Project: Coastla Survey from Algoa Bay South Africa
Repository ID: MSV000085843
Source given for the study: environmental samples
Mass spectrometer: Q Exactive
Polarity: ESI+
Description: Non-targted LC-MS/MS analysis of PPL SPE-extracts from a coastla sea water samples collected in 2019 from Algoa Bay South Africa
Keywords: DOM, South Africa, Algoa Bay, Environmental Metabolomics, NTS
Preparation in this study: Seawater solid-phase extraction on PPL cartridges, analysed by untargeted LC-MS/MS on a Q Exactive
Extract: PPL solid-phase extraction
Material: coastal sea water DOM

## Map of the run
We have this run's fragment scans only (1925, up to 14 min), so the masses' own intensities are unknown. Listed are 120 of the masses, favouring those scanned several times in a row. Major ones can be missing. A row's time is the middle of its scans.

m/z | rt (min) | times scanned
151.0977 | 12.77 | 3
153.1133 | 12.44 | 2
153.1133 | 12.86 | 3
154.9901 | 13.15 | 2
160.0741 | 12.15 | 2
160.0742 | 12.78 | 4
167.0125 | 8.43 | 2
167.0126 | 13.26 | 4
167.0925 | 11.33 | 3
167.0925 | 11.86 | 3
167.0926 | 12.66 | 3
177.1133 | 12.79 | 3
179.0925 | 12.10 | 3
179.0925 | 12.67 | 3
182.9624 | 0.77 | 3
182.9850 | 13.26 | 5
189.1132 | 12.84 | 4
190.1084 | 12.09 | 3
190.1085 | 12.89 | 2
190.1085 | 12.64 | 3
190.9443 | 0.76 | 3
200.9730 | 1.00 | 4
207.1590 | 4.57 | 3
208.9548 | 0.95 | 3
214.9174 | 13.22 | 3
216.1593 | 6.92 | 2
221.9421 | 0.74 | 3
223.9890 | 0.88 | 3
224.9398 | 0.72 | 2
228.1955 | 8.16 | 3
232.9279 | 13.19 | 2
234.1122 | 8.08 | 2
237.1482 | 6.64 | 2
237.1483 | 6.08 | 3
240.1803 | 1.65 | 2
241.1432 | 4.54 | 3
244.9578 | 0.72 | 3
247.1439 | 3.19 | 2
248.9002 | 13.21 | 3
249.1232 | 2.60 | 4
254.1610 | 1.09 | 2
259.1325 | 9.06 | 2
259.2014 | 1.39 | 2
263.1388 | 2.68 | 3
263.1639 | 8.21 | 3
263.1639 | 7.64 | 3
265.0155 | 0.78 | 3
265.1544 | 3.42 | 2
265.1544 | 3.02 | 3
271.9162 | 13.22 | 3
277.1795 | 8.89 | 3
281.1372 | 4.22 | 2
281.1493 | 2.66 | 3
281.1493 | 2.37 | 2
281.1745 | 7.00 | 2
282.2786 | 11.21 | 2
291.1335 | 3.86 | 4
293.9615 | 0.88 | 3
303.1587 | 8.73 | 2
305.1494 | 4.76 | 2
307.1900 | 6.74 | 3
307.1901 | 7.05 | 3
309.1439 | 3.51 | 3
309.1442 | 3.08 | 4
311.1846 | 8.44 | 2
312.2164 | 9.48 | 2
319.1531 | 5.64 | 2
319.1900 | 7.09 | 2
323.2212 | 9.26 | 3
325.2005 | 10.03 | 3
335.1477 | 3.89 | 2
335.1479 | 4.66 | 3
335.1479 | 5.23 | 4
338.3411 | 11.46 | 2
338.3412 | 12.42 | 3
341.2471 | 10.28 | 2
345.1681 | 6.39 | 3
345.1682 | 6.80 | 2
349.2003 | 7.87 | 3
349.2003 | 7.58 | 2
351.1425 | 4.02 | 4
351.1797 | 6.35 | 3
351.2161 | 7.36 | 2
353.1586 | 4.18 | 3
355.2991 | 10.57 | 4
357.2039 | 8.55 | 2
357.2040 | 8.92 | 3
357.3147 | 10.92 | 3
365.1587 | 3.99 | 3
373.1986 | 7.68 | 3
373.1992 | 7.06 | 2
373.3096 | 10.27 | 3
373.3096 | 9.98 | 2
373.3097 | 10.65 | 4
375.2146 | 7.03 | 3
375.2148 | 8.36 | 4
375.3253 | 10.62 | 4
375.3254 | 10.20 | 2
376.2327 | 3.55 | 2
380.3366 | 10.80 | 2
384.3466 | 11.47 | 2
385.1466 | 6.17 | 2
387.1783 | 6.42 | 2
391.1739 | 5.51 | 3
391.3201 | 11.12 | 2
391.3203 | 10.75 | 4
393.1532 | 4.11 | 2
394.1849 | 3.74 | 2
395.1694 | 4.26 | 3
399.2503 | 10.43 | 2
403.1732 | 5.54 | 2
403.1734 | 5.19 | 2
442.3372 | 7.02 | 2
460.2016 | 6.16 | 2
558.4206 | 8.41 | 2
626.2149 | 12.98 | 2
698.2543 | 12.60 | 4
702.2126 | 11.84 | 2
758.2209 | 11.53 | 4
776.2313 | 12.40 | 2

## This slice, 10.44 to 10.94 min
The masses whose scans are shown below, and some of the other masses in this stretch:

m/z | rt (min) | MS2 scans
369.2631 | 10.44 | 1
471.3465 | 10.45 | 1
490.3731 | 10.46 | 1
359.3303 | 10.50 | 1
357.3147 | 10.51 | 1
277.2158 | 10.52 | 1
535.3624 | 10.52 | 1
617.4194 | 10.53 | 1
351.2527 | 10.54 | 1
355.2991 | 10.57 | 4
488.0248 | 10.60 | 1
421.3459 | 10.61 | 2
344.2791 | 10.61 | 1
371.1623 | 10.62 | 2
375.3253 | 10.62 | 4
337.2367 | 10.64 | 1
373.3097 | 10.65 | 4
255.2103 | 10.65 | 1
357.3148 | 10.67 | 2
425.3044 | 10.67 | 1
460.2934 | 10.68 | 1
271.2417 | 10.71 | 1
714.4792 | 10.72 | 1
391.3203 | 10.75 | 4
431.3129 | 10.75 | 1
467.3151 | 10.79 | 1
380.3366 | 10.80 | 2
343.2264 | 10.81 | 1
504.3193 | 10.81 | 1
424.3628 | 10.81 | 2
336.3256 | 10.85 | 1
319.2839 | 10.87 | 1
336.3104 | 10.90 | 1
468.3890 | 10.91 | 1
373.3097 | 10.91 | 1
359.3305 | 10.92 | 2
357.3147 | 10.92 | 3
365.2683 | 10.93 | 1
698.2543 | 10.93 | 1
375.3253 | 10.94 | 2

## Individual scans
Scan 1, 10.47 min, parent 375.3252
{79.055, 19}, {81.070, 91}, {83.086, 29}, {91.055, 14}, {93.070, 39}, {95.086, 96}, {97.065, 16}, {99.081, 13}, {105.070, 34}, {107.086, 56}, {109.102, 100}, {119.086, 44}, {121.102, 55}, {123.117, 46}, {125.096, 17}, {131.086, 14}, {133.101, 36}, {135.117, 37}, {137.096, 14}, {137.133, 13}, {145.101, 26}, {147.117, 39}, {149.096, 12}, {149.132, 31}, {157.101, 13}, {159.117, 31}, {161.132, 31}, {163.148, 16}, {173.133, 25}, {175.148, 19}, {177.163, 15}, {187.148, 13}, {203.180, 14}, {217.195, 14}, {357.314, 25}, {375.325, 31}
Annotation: Composition C25H43O2+; not identified further. (p = 1.00).
Annotated peaks:
- 79.055 = C6H7+
- 81.070 = C6H9+
- 83.086 = C6H11+
- 91.055 = C7H7+
- 93.070 = C7H9+
- 95.086 = C7H11+
- 97.065 = C6H9O+
- 99.081 = C6H11O+
- 105.070 = C8H9+
- 107.086 = C8H11+
- 109.102 = C8H13+
- 119.086 = C9H11+
- 123.117 = C9H15+
- 125.096 = C8H13O+
- 131.086 = C10H11+
- 135.117 = C10H15+
- 137.096 = C9H13O+
- 137.133 = C10H17+
- 147.117 = C11H15+
- 149.096 = C10H13O+
- 149.132 = C11H17+
- 157.101 = C12H13+
- 161.132 = C12H17+
- 163.148 = C12H19+
- 173.133 = C13H17+
- 175.148 = C13H19+
- 177.163 = C13H21+
- 187.148 = C14H19+
- 203.180 = C15H23+
- 217.195 = C16H25+
- 375.325 = precursor

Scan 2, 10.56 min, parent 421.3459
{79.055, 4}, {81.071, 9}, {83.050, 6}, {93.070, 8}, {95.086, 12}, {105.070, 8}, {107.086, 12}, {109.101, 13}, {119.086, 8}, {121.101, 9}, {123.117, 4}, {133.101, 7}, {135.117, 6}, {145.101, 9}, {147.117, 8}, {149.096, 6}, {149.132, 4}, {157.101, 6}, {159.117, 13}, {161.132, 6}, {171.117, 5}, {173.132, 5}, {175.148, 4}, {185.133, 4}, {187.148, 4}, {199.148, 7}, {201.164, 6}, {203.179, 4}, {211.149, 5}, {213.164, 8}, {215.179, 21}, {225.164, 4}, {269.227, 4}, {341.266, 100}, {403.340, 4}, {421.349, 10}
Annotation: Tentative composition C30H45O+. Much of the strong signal is not assigned to this ion.

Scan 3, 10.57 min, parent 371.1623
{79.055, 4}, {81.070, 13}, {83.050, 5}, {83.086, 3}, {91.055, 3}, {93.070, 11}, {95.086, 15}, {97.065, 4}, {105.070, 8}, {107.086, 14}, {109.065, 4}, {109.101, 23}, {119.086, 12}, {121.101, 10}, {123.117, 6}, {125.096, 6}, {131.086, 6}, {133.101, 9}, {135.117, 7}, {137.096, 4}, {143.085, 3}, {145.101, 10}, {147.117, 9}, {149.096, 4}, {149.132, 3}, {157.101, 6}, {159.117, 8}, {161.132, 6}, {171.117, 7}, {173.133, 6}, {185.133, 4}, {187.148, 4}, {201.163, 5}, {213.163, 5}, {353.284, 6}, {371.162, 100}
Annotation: Small ions: 173.133 C13H17+, 171.117 C13H15+, 157.101 C12H13+, 149.132 C11H17+, 149.096 C10H13O+, 147.117 C11H15+, 143.085 C11H11+, 137.096 C9H13O+, 135.117 C10H15+, 131.086 C10H11+, 125.096 C8H13O+, 123.117 C9H15+, 119.086 C9H11+, 109.101 C8H13+, 109.065 C7H9O+, 107.086 C8H11+, 105.070 C8H9+, 97.065 C6H9O+, 95.086 C7H11+, 93.070 C7H9+, 91.055 C7H7+, 83.086 C6H11+, 83.050 C5H7O+, 81.070 C6H9+, 79.055 C6H7+.

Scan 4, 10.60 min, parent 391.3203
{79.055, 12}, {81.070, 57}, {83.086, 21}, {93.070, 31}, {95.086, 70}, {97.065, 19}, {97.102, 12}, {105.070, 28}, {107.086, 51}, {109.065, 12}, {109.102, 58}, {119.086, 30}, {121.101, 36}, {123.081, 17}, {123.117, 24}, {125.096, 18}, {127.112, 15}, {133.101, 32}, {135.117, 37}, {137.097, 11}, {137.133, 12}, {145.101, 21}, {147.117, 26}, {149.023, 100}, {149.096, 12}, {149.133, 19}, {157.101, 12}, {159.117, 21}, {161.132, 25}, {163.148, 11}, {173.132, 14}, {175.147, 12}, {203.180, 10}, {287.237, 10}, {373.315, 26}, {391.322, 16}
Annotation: Ion C25H43O3+, likely [M+H]+ of C25H42O3; structure open. (p = 0.82).
Annotated peaks:
- 79.055 = C6H7+
- 81.070 = C6H9+
- 83.086 = C6H11+
- 93.070 = C7H9+
- 95.086 = C7H11+
- 97.065 = C6H9O+
- 97.102 = C7H13+
- 105.070 = C8H9+
- 107.086 = C8H11+
- 109.065 = C7H9O+
- 109.102 = C8H13+
- 119.086 = C9H11+
- 123.081 = C8H11O+
- 123.117 = C9H15+
- 125.096 = C8H13O+
- 127.112 = C8H15O+
- 135.117 = C10H15+
- 137.097 = C9H13O+
- 137.133 = C10H17+
- 147.117 = C11H15+
- 149.096 = C10H13O+
- 149.133 = C11H17+
- 157.101 = C12H13+
- 161.132 = C12H17+
- 163.148 = C12H19+
- 173.132 = C13H17+
- 203.180 = C15H23+
- 287.237 = C20H31O+
- 391.322 = precursor

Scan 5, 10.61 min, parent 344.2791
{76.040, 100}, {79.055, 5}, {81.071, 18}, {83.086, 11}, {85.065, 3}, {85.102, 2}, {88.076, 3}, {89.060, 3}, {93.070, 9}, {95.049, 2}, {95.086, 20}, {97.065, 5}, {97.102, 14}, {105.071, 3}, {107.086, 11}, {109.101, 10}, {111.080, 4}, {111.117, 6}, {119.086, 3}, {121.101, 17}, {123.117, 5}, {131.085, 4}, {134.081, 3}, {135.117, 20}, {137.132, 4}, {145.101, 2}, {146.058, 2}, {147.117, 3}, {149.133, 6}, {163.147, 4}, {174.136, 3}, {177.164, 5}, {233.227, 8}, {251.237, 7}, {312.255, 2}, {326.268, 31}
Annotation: Composition C19H38NO4+; not identified further. (p = 1.00).
Annotated peaks:
- 76.040 = C2H6NO2+
- 79.055 = C6H7+
- 81.071 = C6H9+
- 83.086 = C6H11+
- 93.070 = C7H9+
- 95.086 = C7H11+
- 97.065 = C6H9O+
- 97.102 = C7H13+
- 107.086 = C8H11+
- 109.101 = C8H13+
- 111.117 = C8H15+
- 123.117 = C9H15+
- 135.117 = C10H15+
- 137.132 = C10H17+
- 149.133 = C11H17+
- 177.164 = C13H21+
- 233.227 = C17H29+
- 251.237 = C17H31O+

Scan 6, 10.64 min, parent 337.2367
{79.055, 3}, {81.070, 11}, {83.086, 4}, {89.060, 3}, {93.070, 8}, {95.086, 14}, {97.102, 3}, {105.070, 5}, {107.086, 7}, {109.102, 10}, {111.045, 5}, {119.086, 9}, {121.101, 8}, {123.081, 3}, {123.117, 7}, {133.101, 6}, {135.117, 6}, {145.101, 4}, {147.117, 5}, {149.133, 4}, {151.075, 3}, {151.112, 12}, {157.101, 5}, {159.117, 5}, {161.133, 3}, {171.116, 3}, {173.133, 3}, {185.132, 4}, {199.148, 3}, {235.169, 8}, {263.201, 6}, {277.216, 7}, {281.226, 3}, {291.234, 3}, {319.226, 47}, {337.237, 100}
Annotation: Composition C20H33O4+; not identified further. (p = 0.99).
Annotated peaks:
- 79.055 = C6H7+
- 81.070 = C6H9+
- 83.086 = C6H11+
- 93.070 = C7H9+
- 95.086 = C7H11+
- 97.102 = C7H13+
- 105.070 = C8H9+
- 107.086 = C8H11+
- 109.102 = C8H13+
- 111.045 = C6H7O2+
- 119.086 = C9H11+
- 123.081 = C8H11O+
- 123.117 = C9H15+
- 135.117 = C10H15+
- 147.117 = C11H15+
- 149.133 = C11H17+
- 151.075 = C9H11O2+
- 151.112 = C10H15O+
- 157.101 = C12H13+
- 161.133 = C12H17+
- 173.133 = C13H17+
- 185.132 = C14H17+
- 235.169 = C15H23O2+
- 263.201 = C17H27O2+
- 277.216 = C18H29O2+
- 319.226 = C20H31O3+
- 337.237 = precursor

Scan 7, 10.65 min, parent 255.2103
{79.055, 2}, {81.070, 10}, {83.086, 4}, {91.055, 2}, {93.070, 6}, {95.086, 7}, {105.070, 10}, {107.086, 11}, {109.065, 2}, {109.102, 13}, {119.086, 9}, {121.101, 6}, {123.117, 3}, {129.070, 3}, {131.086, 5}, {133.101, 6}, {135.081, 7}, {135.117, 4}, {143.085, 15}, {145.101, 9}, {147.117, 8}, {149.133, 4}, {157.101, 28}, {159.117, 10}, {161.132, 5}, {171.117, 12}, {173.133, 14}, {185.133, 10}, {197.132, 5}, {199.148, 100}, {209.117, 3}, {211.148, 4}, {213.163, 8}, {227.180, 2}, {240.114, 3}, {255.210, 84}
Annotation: Composition C19H27+; not identified further. (p = 1.00).
Annotated peaks:
- 81.070 = C6H9+
- 83.086 = C6H11+
- 93.070 = C7H9+
- 95.086 = C7H11+
- 105.070 = C8H9+
- 107.086 = C8H11+
- 109.102 = C8H13+
- 119.086 = C9H11+
- 131.086 = C10H11+
- 135.117 = C10H15+
- 143.085 = C11H11+
- 147.117 = C11H15+
- 157.101 = C12H13+
- 161.132 = C12H17+
- 171.117 = C13H15+
- 173.133 = C13H17+
- 185.133 = C14H17+
- 197.132 = C15H17+
- 199.148 = C15H19+
- 211.148 = C16H19+
- 213.163 = C16H21+
- 255.210 = precursor
Possible structures (probability):
- CC(C)c1ccc2c(c1)C(O)C1C(C)(C)CCCC21C as [M+H-H2O]+ (0.16)
- 4,5,5,8,8-pentamethyl-1,2,3,4,6,7-hexahydroanthracen-1-ol, CC1CCC(O)c2cc3c(cc21)C(C)(C)CCC3(C)C as [M+H-H2O]+ (0.08)
- 1,1,4a-trimethyl-7-propan-2-yl-3,4-dihydro-2H-fluorene, CC(C)c1ccc2c(c1)C=C1C(C)(C)CCCC12C as [M+H]+ (0.03)
- none of these (0.73)

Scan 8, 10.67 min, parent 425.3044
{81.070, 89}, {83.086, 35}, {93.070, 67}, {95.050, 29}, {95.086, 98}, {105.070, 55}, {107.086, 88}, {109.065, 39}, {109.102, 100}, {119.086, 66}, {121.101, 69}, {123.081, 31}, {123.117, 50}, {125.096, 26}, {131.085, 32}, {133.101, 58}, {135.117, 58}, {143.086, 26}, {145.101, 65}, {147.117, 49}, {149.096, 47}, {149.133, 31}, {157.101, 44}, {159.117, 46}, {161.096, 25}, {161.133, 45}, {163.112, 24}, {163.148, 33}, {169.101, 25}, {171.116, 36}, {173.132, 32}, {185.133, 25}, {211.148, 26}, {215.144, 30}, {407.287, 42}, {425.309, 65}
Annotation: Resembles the [M+H-H2O]+ spectrum of enoxolone (CC1(C(=O)O)CCC2(C)CCC3(C)C(=CC(=O)C4C5(C)CCC(O)C(C)(C)C5CCC43C)C2C1, m/z 453.3363); the precursor differs by -C2H4. Ion formula C28H41O3+. The link is tentative.
Annotated peaks:
- 81.070 = C6H9+
- 83.086 = C6H11+
- 93.070 = C7H9+
- 95.050 = C6H7O+
- 95.086 = C7H11+
- 105.070 = C8H9+
- 107.086 = C8H11+
- 109.065 = C7H9O+
- 109.102 = C8H13+
- 119.086 = C9H11+
- 123.117 = C9H15+
- 131.085 = C10H11+
- 135.117 = C10H15+
- 143.086 = C11H11+
- 147.117 = C11H15+
- 149.096 = C10H13O+
- 149.133 = C11H17+
- 157.101 = C12H13+
- 161.096 = C11H13O+
- 161.133 = C12H17+
- 163.112 = C11H15O+
- 163.148 = C12H19+
- 171.116 = C13H15+
- 173.132 = C13H17+
- 185.133 = C14H17+
- 425.309 = precursor

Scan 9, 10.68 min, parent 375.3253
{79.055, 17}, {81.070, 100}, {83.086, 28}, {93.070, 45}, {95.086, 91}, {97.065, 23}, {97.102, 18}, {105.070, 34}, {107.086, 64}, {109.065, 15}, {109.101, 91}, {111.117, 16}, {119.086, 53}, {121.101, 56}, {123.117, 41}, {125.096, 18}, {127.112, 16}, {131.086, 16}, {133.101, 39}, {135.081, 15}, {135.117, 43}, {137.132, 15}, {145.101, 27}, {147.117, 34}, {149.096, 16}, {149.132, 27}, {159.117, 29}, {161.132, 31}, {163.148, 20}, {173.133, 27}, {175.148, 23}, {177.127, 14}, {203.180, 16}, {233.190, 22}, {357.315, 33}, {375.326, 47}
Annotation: Composition C25H43O2+; not identified further. (p = 1.00).
Annotated peaks:
- 79.055 = C6H7+
- 81.070 = C6H9+
- 83.086 = C6H11+
- 93.070 = C7H9+
- 95.086 = C7H11+
- 97.065 = C6H9O+
- 97.102 = C7H13+
- 105.070 = C8H9+
- 107.086 = C8H11+
- 109.065 = C7H9O+
- 109.101 = C8H13+
- 111.117 = C8H15+
- 119.086 = C9H11+
- 123.117 = C9H15+
- 125.096 = C8H13O+
- 127.112 = C8H15O+
- 131.086 = C10H11+
- 135.117 = C10H15+
- 137.132 = C10H17+
- 147.117 = C11H15+
- 149.096 = C10H13O+
- 149.132 = C11H17+
- 161.132 = C12H17+
- 163.148 = C12H19+
- 173.133 = C13H17+
- 175.148 = C13H19+
- 177.127 = C12H17O+
- 203.180 = C15H23+
- 233.190 = C16H25O+
- 357.315 = C25H41O+
- 375.326 = precursor

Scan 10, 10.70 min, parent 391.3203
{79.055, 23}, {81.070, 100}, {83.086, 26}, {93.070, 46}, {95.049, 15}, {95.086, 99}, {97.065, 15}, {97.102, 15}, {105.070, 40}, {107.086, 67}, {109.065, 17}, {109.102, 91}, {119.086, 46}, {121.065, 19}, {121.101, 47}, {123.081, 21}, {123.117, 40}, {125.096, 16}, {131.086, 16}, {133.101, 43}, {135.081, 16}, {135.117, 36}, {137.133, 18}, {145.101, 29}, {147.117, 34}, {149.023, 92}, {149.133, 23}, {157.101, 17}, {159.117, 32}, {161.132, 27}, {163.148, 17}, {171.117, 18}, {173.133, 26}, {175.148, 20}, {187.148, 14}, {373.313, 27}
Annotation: Composition C25H43O3+; not identified further. (p = 0.99).
Annotated peaks:
- 79.055 = C6H7+
- 81.070 = C6H9+
- 83.086 = C6H11+
- 93.070 = C7H9+
- 95.049 = C6H7O+
- 95.086 = C7H11+
- 97.065 = C6H9O+
- 97.102 = C7H13+
- 105.070 = C8H9+
- 107.086 = C8H11+
- 109.065 = C7H9O+
- 109.102 = C8H13+
- 119.086 = C9H11+
- 121.065 = C8H9O+
- 123.081 = C8H11O+
- 123.117 = C9H15+
- 125.096 = C8H13O+
- 131.086 = C10H11+
- 135.117 = C10H15+
- 137.133 = C10H17+
- 147.117 = C11H15+
- 149.133 = C11H17+
- 157.101 = C12H13+
- 161.132 = C12H17+
- 163.148 = C12H19+
- 171.117 = C13H15+
- 173.133 = C13H17+
- 175.148 = C13H19+
- 187.148 = C14H19+

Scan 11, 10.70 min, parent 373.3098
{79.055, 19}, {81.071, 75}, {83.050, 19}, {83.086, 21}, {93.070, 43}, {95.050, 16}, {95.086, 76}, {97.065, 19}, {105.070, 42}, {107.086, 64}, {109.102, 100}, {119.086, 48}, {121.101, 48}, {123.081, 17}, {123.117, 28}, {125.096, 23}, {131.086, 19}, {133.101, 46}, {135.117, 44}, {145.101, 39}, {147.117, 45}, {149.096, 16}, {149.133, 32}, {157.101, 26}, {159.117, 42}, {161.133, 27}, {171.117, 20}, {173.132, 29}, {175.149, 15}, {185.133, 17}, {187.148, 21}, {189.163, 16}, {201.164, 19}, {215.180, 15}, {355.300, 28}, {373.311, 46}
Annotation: Composition C25H41O2+; not identified further. (p = 1.00).
Annotated peaks:
- 79.055 = C6H7+
- 81.071 = C6H9+
- 83.050 = C5H7O+
- 83.086 = C6H11+
- 93.070 = C7H9+
- 95.050 = C6H7O+
- 95.086 = C7H11+
- 97.065 = C6H9O+
- 105.070 = C8H9+
- 107.086 = C8H11+
- 109.102 = C8H13+
- 119.086 = C9H11+
- 123.081 = C8H11O+
- 123.117 = C9H15+
- 125.096 = C8H13O+
- 131.086 = C10H11+
- 135.117 = C10H15+
- 147.117 = C11H15+
- 149.096 = C10H13O+
- 149.133 = C11H17+
- 157.101 = C12H13+
- 161.133 = C12H17+
- 171.117 = C13H15+
- 173.132 = C13H17+
- 175.149 = C13H19+
- 185.133 = C14H17+
- 187.148 = C14H19+
- 189.163 = C14H21+
- 201.164 = C15H21+
- 215.180 = C16H23+
- 355.300 = C25H39O+
- 373.311 = precursor

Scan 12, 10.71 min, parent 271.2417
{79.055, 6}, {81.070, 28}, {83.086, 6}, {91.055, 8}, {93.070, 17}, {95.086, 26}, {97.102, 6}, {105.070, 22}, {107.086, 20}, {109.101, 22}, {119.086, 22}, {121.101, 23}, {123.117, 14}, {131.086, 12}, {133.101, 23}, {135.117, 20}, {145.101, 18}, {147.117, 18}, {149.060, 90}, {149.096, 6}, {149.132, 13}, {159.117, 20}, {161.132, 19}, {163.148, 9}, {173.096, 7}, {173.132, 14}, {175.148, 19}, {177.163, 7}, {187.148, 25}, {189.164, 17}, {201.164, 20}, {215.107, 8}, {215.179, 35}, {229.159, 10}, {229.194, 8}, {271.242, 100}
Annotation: Composition C20H31+; not identified further. (p = 1.00).
Annotated peaks:
- 79.055 = C6H7+
- 81.070 = C6H9+
- 83.086 = C6H11+
- 91.055 = C7H7+
- 93.070 = C7H9+
- 95.086 = C7H11+
- 97.102 = C7H13+
- 105.070 = C8H9+
- 107.086 = C8H11+
- 109.101 = C8H13+
- 119.086 = C9H11+
- 123.117 = C9H15+
- 131.086 = C10H11+
- 135.117 = C10H15+
- 147.117 = C11H15+
- 149.132 = C11H17+
- 161.132 = C12H17+
- 163.148 = C12H19+
- 173.132 = C13H17+
- 175.148 = C13H19+
- 177.163 = C13H21+
- 187.148 = C14H19+
- 189.164 = C14H21+
- 201.164 = C15H21+
- 215.179 = C16H23+
- 271.242 = precursor

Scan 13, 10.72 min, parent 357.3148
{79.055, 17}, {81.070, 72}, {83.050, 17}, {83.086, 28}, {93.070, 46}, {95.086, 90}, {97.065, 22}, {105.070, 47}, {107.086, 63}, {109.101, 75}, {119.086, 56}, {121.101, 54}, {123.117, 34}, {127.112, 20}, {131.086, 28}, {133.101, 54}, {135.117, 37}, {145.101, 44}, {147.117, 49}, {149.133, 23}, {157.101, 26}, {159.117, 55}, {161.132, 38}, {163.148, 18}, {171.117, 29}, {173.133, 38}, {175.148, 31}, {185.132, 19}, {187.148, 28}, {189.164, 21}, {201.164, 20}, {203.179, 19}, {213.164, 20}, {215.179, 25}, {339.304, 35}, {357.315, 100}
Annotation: Composition C25H41O+; not identified further. (p = 0.99).
Annotated peaks:
- 79.055 = C6H7+
- 81.070 = C6H9+
- 83.050 = C5H7O+
- 83.086 = C6H11+
- 93.070 = C7H9+
- 95.086 = C7H11+
- 97.065 = C6H9O+
- 105.070 = C8H9+
- 107.086 = C8H11+
- 109.101 = C8H13+
- 119.086 = C9H11+
- 123.117 = C9H15+
- 127.112 = C8H15O+
- 131.086 = C10H11+
- 135.117 = C10H15+
- 147.117 = C11H15+
- 149.133 = C11H17+
- 157.101 = C12H13+
- 161.132 = C12H17+
- 163.148 = C12H19+
- 171.117 = C13H15+
- 173.133 = C13H17+
- 175.148 = C13H19+
- 185.132 = C14H17+
- 187.148 = C14H19+
- 189.164 = C14H21+
- 201.164 = C15H21+
- 203.179 = C15H23+
- 213.164 = C16H21+
- 215.179 = C16H23+
- 339.304 = C25H39+
- 357.315 = precursor

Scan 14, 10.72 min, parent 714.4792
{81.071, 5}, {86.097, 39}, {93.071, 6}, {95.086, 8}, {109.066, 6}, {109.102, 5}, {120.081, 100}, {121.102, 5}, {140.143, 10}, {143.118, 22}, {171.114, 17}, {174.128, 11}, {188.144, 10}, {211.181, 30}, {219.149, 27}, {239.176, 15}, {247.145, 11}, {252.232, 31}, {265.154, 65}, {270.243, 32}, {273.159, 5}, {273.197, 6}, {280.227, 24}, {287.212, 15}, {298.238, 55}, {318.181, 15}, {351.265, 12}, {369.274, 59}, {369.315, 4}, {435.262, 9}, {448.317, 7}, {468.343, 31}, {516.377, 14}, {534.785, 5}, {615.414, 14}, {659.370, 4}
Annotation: Tentative composition C39H64N5O7+. (p = 0.82).
Annotated peaks:
- 81.071 = C6H9+
- 86.097 = C5H12N+
- 93.071 = C7H9+
- 95.086 = C7H11+
- 109.066 = C7H9O+
- 109.102 = C8H13+
- 120.081 = C8H10N+
- 140.143 = C9H18N+
- 143.118 = C7H15N2O+
- 171.114 = C8H15N2O2+
- 174.128 = C12H16N+
- 188.144 = C13H18N+
- 211.181 = C12H23N2O+
- 219.149 = C13H19N2O+
- 239.176 = C13H23N2O2+
- 247.145 = C14H19N2O2+
- 252.232 = C16H30NO+
- 265.154 = C14H21N2O3+
- 270.243 = C16H32NO2+
- 273.197 = C17H25N2O+
- 280.227 = C17H30NO2+
- 287.212 = C18H27N2O+
- 298.238 = C17H32NO3+
- 318.181 = C17H24N3O3+
- 351.265 = C20H35N2O3+
- 369.274 = C18H35N5O3+•
- 369.315 = C26H41O+
- 435.262 = C22H35N4O5+
- 448.317 = C25H42N3O4+
- 468.343 = C25H46N3O5+
- 516.377 = C25H50N5O6+

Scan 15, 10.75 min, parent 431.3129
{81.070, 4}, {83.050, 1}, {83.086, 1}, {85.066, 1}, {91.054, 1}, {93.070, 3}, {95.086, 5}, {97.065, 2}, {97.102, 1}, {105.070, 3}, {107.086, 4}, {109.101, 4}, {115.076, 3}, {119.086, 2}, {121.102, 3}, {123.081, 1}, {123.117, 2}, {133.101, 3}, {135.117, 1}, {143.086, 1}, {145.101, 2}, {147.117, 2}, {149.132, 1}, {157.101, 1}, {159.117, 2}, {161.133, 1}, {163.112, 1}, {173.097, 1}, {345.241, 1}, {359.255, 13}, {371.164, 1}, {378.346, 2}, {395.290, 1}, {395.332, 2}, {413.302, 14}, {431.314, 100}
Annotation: Mass differences fit H2O to 413.302. Small ions: 163.112 C11H15O+, 161.133 C12H17+, 157.101 C12H13+, 149.132 C11H17+, 147.117 C11H15+, 143.086 C11H11+, 135.117 C10H15+, 123.117 C9H15+, 123.081 C8H11O+, 119.086 C9H11+, 115.076 C6H11O2+, 109.101 C8H13+, 107.086 C8H11+, 105.070 C8H9+, 97.102 C7H13+, 97.065 C6H9O+, 95.086 C7H11+, 93.070 C7H9+, 91.054 C7H7+, 83.050 C5H7O+, 81.070 C6H9+. Formula candidates: C25H44NaO4+ 0.34.

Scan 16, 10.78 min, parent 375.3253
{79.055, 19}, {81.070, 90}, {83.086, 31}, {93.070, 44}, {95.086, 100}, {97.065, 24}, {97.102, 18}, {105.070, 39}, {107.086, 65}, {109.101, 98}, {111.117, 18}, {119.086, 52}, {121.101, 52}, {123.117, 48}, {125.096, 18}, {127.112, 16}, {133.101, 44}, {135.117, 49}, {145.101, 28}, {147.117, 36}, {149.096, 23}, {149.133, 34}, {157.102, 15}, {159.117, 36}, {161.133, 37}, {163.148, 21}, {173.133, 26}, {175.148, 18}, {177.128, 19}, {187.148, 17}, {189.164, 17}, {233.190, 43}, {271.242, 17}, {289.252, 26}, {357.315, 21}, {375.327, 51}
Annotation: Composition C25H43O2+; not identified further. (p = 1.00).
Annotated peaks:
- 79.055 = C6H7+
- 81.070 = C6H9+
- 83.086 = C6H11+
- 93.070 = C7H9+
- 95.086 = C7H11+
- 97.065 = C6H9O+
- 97.102 = C7H13+
- 105.070 = C8H9+
- 107.086 = C8H11+
- 109.101 = C8H13+
- 111.117 = C8H15+
- 119.086 = C9H11+
- 123.117 = C9H15+
- 125.096 = C8H13O+
- 127.112 = C8H15O+
- 135.117 = C10H15+
- 147.117 = C11H15+
- 149.096 = C10H13O+
- 149.133 = C11H17+
- 157.102 = C12H13+
- 161.133 = C12H17+
- 163.148 = C12H19+
- 173.133 = C13H17+
- 175.148 = C13H19+
- 177.128 = C12H17O+
- 187.148 = C14H19+
- 189.164 = C14H21+
- 233.190 = C16H25O+
- 271.242 = C20H31+
- 357.315 = C25H41O+
- 375.327 = precursor

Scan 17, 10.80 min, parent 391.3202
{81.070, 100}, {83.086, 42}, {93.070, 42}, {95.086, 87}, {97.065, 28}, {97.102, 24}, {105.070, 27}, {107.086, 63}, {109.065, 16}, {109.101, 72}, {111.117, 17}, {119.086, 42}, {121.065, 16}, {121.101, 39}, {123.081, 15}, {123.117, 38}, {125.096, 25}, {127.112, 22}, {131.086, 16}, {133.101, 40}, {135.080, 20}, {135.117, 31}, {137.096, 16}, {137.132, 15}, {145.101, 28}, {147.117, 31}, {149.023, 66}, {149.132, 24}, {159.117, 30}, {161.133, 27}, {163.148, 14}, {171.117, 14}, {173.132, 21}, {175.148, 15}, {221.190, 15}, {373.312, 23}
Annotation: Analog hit: Panaxatriol | CC1(C)CCCC(C)(C2CCC3(C)C2C(O)CC2C4(C)CCC(O)C(C)(C)C4C(O)CC23C)O1 | [M+H-H2O]+ | delta -68.0626 | -C5H8. Ion formula C25H43O3+. The formula is firmer than the structure.
Annotated peaks:
- 81.070 = C6H9+
- 83.086 = C6H11+
- 93.070 = C7H9+
- 95.086 = C7H11+
- 105.070 = C8H9+
- 107.086 = C8H11+
- 109.065 = C7H9O+
- 109.101 = C8H13+
- 119.086 = C9H11+
- 123.117 = C9H15+
- 127.112 = C8H15O+
- 131.086 = C10H11+
- 135.117 = C10H15+
- 137.096 = C9H13O+
- 147.117 = C11H15+
- 149.132 = C11H17+
- 161.133 = C12H17+
- 163.148 = C12H19+
- 171.117 = C13H15+
- 173.132 = C13H17+
- 175.148 = C13H19+
- 221.190 = C15H25O+
- 373.312 = C25H41O2+

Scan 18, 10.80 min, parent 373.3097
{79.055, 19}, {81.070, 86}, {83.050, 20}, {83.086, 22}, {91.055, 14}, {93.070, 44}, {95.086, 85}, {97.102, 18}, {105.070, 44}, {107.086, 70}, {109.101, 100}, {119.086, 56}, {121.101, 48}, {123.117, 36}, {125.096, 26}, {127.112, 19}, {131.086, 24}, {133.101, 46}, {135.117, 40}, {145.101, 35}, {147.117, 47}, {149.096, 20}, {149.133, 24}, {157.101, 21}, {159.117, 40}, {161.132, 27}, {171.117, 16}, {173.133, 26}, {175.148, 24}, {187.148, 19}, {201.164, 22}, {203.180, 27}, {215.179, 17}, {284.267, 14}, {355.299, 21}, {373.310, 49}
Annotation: Composition C25H41O2+; not identified further. (p = 1.00).
Annotated peaks:
- 79.055 = C6H7+
- 81.070 = C6H9+
- 83.050 = C5H7O+
- 83.086 = C6H11+
- 91.055 = C7H7+
- 93.070 = C7H9+
- 95.086 = C7H11+
- 97.102 = C7H13+
- 105.070 = C8H9+
- 107.086 = C8H11+
- 109.101 = C8H13+
- 119.086 = C9H11+
- 123.117 = C9H15+
- 125.096 = C8H13O+
- 127.112 = C8H15O+
- 131.086 = C10H11+
- 135.117 = C10H15+
- 147.117 = C11H15+
- 149.096 = C10H13O+
- 149.133 = C11H17+
- 157.101 = C12H13+
- 161.132 = C12H17+
- 171.117 = C13H15+
- 173.133 = C13H17+
- 175.148 = C13H19+
- 187.148 = C14H19+
- 201.164 = C15H21+
- 203.180 = C15H23+
- 215.179 = C16H23+
- 355.299 = C25H39O+
- 373.310 = precursor

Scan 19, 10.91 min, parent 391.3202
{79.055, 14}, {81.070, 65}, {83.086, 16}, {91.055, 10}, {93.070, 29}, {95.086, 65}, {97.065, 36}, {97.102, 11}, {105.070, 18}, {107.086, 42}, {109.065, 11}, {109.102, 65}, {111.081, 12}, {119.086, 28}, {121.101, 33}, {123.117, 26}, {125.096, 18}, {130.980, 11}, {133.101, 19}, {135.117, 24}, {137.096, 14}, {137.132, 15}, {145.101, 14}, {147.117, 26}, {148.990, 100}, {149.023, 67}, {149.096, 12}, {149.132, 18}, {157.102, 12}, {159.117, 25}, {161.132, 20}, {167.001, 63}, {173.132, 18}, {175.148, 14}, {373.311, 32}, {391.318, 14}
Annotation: Ion C25H43O3+, likely [M+H]+ of C25H42O3; structure open. (p = 0.82).
Annotated peaks:
- 79.055 = C6H7+
- 81.070 = C6H9+
- 83.086 = C6H11+
- 91.055 = C7H7+
- 93.070 = C7H9+
- 95.086 = C7H11+
- 97.065 = C6H9O+
- 97.102 = C7H13+
- 105.070 = C8H9+
- 107.086 = C8H11+
- 109.065 = C7H9O+
- 109.102 = C8H13+
- 111.081 = C7H11O+
- 119.086 = C9H11+
- 123.117 = C9H15+
- 125.096 = C8H13O+
- 135.117 = C10H15+
- 137.096 = C9H13O+
- 137.132 = C10H17+
- 147.117 = C11H15+
- 149.096 = C10H13O+
- 149.132 = C11H17+
- 157.102 = C12H13+
- 161.132 = C12H17+
- 173.132 = C13H17+
- 175.148 = C13H19+
- 373.311 = C25H41O2+
- 391.318 = precursor

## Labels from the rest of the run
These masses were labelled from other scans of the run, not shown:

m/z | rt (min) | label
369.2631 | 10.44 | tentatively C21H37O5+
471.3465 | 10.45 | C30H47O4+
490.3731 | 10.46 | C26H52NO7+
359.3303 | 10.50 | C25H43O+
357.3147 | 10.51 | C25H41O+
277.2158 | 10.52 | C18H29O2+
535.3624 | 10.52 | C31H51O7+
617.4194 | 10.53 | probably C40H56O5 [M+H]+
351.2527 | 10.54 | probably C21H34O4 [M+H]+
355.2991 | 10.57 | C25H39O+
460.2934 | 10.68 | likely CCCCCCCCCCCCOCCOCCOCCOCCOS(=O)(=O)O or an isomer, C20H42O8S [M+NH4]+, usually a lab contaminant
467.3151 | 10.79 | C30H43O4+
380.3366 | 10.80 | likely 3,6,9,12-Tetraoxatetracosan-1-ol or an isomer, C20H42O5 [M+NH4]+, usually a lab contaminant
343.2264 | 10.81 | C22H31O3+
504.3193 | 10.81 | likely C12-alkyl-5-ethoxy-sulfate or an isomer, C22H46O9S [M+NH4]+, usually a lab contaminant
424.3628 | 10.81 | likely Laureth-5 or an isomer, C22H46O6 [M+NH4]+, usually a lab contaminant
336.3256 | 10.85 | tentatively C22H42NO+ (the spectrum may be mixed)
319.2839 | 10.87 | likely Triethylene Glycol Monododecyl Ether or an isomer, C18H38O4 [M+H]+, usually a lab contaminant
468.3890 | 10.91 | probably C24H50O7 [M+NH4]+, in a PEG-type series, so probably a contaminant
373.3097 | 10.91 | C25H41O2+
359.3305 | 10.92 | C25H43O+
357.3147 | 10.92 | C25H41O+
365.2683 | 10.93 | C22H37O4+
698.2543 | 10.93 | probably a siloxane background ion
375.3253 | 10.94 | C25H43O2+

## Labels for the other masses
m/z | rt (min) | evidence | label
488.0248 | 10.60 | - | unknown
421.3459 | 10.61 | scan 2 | tentatively C30H45O+ (the spectrum may be mixed)
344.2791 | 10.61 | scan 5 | C19H38NO4+
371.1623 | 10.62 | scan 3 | unknown
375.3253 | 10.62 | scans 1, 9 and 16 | C25H43O2+
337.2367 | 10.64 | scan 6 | C20H33O4+
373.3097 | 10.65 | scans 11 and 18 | C25H41O2+
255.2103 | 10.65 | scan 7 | C19H27+
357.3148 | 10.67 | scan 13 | C25H41O+
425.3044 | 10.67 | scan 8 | C28H41O3+
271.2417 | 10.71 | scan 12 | C20H31+
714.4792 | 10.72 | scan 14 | tentatively C39H64N5O7+
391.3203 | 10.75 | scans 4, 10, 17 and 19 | probably C25H42O3 [M+H]+
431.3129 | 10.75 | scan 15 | unknown
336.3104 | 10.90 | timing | probably [M+NH4]+ of the molecule that gives 319.2839 (likely Triethylene Glycol Monododecyl Ether or an isomer), usually a lab contaminant

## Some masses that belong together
- At 10.87 min, 2 masses probably come from one molecule, likely Triethylene Glycol Monododecyl Ether or an isomer (C18H38O4), usually a lab contaminant: 319.2839 [M+H]+ and 336.3104 [M+NH4]+.